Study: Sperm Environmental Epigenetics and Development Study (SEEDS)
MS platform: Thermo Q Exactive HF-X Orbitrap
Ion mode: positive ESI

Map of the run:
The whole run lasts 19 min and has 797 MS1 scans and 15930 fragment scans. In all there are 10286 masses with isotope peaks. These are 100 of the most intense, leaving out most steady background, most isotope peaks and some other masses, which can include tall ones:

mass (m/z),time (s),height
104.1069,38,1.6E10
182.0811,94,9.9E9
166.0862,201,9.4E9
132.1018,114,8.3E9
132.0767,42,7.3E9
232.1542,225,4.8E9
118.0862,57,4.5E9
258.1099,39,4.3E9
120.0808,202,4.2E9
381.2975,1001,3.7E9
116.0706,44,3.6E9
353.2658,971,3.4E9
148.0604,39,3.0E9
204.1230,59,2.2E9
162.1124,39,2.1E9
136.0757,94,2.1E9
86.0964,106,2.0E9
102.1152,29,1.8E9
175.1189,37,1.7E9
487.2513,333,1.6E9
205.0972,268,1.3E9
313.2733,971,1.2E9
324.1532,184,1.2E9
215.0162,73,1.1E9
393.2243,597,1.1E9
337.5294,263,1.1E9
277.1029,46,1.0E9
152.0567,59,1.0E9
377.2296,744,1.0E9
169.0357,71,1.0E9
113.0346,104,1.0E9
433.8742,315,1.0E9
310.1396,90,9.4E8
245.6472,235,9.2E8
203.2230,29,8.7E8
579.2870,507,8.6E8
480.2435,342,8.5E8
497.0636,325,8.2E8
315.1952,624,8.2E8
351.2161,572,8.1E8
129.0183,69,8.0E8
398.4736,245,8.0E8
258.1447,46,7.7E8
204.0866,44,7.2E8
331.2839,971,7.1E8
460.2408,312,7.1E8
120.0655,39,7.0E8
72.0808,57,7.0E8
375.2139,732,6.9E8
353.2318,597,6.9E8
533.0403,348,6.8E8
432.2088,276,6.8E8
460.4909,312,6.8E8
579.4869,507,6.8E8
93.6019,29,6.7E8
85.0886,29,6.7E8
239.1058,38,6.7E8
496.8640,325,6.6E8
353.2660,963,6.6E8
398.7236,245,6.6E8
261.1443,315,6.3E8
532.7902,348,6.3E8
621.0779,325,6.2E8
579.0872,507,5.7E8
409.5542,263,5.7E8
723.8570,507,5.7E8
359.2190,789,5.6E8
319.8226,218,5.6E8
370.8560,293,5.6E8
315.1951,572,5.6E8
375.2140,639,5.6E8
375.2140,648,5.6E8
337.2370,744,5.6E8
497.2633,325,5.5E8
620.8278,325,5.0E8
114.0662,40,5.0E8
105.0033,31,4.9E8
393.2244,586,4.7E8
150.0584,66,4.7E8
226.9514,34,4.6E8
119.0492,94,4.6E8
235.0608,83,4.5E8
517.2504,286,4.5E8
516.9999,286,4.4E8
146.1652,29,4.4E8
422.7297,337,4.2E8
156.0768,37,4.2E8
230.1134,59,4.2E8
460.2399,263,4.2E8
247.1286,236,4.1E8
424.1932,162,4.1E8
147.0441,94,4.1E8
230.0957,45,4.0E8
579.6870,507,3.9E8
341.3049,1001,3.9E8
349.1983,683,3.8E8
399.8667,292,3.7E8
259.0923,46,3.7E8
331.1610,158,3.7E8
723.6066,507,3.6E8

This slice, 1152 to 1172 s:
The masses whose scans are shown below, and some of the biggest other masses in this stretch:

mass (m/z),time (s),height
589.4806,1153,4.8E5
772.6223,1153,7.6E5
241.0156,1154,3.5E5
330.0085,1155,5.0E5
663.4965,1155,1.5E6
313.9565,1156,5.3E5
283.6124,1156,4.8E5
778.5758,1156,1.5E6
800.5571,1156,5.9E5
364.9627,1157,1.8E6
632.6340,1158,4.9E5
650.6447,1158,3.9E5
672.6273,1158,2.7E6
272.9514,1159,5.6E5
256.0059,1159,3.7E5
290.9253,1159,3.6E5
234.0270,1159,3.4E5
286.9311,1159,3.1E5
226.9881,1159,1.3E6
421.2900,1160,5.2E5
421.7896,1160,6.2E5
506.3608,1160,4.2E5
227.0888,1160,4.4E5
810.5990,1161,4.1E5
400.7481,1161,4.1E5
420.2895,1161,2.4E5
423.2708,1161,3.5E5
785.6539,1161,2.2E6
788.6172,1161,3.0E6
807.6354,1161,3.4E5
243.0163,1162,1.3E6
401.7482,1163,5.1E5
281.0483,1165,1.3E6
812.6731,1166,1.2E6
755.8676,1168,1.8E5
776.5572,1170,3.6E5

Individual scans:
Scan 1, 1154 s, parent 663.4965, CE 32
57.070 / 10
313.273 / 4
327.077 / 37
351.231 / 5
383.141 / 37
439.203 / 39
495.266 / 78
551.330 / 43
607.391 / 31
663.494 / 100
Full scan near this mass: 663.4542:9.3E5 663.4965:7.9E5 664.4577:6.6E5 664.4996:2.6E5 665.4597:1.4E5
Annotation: Best ion formula, uncertain: C41H68NaO5+. A better scan would help confirm this. Much of the strong signal is not assigned to this ion. The spectrum may be mixed.

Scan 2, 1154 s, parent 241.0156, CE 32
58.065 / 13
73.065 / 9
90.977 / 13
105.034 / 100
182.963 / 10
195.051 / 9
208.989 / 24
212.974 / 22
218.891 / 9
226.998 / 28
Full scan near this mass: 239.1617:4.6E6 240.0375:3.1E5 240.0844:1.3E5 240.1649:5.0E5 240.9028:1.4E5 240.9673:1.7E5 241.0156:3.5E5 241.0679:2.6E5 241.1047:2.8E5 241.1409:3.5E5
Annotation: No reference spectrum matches. No formula scored well. The spectrum may be mixed.

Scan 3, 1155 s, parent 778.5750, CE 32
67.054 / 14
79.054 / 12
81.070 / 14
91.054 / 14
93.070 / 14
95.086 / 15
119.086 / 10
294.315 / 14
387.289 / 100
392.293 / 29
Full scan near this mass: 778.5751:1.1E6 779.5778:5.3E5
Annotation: A weak lead: PE O-40:6, C45H80NO7P, [M+H]+. (p = 0.58)

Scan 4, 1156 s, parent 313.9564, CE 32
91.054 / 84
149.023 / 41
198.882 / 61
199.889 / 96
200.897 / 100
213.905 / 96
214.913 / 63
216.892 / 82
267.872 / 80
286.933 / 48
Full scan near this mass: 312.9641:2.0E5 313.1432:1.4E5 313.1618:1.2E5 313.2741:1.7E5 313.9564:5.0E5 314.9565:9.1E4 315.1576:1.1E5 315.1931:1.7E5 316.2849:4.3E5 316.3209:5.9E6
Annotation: Likely inorganic or metal-containing ion. (p = 0.80)

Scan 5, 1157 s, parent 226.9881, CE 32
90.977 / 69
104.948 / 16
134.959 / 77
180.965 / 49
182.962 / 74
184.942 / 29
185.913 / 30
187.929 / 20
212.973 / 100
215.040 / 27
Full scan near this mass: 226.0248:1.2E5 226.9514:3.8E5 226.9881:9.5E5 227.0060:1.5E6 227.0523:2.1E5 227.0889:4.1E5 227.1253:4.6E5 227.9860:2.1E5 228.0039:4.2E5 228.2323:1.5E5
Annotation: Likely inorganic or metal-containing ion. (p = 0.80) The spectrum may be mixed.

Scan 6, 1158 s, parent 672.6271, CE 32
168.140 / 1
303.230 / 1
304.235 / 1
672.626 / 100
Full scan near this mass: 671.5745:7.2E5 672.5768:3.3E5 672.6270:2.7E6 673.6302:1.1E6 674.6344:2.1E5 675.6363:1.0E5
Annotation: The ion is C42H83NNaO3+. Another ion of the same compound would help confirm this.

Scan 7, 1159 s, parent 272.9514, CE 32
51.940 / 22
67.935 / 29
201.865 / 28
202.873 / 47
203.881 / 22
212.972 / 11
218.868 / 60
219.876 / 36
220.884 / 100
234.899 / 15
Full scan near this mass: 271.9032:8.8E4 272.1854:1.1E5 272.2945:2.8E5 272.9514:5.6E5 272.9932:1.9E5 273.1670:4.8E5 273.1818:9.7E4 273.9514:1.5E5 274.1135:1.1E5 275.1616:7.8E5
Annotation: Likely inorganic or metal-containing ion. (p = 0.80) The spectrum may be mixed.

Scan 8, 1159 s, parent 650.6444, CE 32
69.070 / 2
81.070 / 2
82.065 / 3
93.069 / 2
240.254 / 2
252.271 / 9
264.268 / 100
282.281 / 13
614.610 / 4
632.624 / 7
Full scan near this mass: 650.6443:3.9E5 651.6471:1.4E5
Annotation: Lipid: Cer 18:1;O2/24:0 (C42H83NO3, [M+H]+). Double-bond positions are not determined.

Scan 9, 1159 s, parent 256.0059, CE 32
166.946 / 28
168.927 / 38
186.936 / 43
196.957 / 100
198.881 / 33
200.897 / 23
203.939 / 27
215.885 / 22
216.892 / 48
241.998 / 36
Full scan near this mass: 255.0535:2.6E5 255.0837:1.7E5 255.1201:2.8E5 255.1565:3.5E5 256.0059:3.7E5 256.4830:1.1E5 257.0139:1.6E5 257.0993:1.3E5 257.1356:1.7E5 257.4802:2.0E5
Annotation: Likely inorganic or metal-containing ion. (p = 0.80)

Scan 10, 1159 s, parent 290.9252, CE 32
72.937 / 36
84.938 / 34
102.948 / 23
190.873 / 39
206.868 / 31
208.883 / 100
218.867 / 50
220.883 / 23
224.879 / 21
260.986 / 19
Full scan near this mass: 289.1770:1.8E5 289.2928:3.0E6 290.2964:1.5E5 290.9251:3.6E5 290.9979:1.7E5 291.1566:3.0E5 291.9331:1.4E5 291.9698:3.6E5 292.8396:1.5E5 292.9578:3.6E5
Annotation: Likely inorganic or metal-containing ion. (p = 0.80) The spectrum may be mixed.

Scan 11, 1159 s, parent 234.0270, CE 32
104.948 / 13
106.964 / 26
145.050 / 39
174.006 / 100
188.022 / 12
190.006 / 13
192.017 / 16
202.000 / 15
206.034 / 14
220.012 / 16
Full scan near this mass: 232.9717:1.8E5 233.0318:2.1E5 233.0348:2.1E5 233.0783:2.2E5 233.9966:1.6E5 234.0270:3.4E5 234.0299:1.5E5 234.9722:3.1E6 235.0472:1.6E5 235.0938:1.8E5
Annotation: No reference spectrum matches. No formula scored well. Precursor loses CH4O to 202.000, C2H2O to 192.017, CH2O2 to 188.022, C2H4O2 to 174.006. Fragments with one fitting formula: 145.050 C6H9O4+.

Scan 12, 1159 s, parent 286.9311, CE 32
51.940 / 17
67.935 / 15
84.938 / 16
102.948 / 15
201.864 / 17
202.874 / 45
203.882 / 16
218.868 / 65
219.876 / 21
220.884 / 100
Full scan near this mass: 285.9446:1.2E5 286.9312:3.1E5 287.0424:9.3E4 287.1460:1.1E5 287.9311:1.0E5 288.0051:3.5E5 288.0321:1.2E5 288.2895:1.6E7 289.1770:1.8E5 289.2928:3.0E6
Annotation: Likely inorganic or metal-containing ion. (p = 0.80)

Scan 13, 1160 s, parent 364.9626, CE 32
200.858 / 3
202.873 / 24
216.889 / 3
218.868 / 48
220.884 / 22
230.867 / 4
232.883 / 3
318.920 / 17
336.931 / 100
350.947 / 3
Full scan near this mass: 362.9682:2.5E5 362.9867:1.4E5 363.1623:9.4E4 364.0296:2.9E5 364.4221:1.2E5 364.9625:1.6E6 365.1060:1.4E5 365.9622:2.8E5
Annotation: Likely inorganic or metal-containing ion. (p = 0.80)

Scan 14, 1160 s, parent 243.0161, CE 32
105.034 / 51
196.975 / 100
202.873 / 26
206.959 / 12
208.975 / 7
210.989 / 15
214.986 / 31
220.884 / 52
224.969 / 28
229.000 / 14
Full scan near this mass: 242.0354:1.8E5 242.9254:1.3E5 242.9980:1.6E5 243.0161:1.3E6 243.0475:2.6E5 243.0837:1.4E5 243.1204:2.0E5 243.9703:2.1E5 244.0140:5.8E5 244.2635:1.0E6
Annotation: Likely inorganic or metal-containing ion. (p = 0.80)

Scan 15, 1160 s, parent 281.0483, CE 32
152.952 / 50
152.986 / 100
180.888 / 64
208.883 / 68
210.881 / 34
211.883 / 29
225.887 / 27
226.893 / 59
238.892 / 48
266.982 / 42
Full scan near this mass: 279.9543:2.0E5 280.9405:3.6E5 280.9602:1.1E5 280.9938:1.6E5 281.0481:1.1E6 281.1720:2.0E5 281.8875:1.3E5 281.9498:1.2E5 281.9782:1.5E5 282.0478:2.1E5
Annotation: Likely inorganic or metal-containing ion. (p = 0.80)

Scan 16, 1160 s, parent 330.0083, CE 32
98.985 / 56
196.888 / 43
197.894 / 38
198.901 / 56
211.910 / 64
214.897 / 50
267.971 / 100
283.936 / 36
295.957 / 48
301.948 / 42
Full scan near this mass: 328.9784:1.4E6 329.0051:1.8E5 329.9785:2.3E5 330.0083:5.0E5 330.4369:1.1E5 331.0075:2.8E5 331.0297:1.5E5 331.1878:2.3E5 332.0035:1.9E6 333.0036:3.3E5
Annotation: Likely inorganic or metal-containing ion. (p = 0.80)

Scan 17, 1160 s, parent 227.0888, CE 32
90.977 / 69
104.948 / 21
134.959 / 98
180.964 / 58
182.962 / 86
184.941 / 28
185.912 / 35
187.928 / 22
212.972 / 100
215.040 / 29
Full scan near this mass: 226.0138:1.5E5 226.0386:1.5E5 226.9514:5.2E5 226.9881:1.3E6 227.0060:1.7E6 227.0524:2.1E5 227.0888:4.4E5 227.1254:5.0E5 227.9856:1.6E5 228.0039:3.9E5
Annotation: Likely inorganic or metal-containing ion. (p = 0.80) The spectrum may be mixed.

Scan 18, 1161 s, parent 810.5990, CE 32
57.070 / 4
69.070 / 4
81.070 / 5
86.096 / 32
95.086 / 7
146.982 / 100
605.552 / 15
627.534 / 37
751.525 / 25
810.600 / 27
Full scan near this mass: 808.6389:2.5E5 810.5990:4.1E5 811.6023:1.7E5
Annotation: The ion is C46H85NO8P+. A better scan would help confirm this. (p = 0.95)

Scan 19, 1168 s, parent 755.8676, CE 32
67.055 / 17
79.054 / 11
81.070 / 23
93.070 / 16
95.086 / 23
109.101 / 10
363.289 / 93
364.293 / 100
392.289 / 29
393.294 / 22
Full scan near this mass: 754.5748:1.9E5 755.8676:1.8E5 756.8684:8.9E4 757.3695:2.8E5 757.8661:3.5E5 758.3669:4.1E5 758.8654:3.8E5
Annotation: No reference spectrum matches. No formula scored well. Fragments with one fitting formula: 95.086 C7H11+, 93.070 C7H9+, 81.070 C6H9+, 79.054 C6H7+, 67.055 C5H7+.

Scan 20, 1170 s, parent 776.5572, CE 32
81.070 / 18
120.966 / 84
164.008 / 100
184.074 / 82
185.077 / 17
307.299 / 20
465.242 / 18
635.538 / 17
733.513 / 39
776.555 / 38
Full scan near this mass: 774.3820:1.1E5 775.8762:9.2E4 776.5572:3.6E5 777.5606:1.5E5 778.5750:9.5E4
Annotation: Best ion formula, uncertain: C43H80NNaO7P+. (p = 0.54)

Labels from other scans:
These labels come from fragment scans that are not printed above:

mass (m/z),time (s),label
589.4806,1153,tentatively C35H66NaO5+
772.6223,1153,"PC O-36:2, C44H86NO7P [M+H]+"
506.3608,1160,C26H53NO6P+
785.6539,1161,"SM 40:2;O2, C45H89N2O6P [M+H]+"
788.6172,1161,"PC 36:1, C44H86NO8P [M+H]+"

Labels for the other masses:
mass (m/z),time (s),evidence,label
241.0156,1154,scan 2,no label
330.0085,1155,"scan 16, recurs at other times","probably an inorganic or metal-containing ion (perhaps background, or a peak's tail)"
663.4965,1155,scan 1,tentatively C41H68NaO5+ (the spectrum may be mixed)
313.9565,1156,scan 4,probably an inorganic or metal-containing ion
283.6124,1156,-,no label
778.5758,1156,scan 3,"tentatively PE O-40:6, C45H80NO7P [M+H]+"
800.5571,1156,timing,probably [M+Na]+ of the molecule that gives 778.5758 (tentatively PE O-40:6)
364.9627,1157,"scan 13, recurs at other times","probably an inorganic or metal-containing ion (perhaps background, or a peak's tail)"
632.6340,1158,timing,probably [M+H-H2O]+ of the molecule that gives 650.6447 (Cer 18:1;O2/24:0)
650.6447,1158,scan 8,"Cer 18:1;O2/24:0, C42H83NO3 [M+H]+"
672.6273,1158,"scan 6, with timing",probably [M+Na]+ of the molecule that gives 650.6447 (Cer 18:1;O2/24:0)
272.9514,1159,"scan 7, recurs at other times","probably an inorganic or metal-containing ion (perhaps background, or a peak's tail)"
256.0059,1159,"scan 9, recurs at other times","probably an inorganic or metal-containing ion (perhaps background, or a peak's tail)"
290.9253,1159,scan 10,probably an inorganic or metal-containing ion
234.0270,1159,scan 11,no label
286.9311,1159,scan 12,probably an inorganic or metal-containing ion
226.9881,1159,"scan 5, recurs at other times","probably an inorganic or metal-containing ion (perhaps background, or a peak's tail)"
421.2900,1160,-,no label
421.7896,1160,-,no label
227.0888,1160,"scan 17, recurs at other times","probably an inorganic or metal-containing ion (perhaps background, or a peak's tail)"
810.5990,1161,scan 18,probably C46H85NO8P+
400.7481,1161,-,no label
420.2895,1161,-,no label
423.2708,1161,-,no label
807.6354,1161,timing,probably [M+Na]+ of the molecule that gives 785.6539 (SM 40:2;O2)
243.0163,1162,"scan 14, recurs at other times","probably an inorganic or metal-containing ion (perhaps background, or a peak's tail)"
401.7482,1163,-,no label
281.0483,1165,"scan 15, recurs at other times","probably an inorganic or metal-containing ion (perhaps background, or a peak's tail)"
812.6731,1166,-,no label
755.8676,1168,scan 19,no label
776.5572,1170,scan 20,tentatively C43H80NNaO7P+

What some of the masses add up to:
- At 1156 s, 2 masses probably come from one molecule, tentatively PE O-40:6 (C45H80NO7P): 778.5758 [M+H]+ and 800.5571 [M+Na]+.
- At 1158 s, 3 masses probably come from one molecule, Cer 18:1;O2/24:0 (C42H83NO3): 650.6447 [M+H]+, 672.6273 [M+Na]+ and 632.6340 [M+H-H2O]+.
- At 1161 s, 2 masses probably come from one molecule, SM 40:2;O2 (C45H89N2O6P): 785.6539 [M+H]+ and 807.6354 [M+Na]+.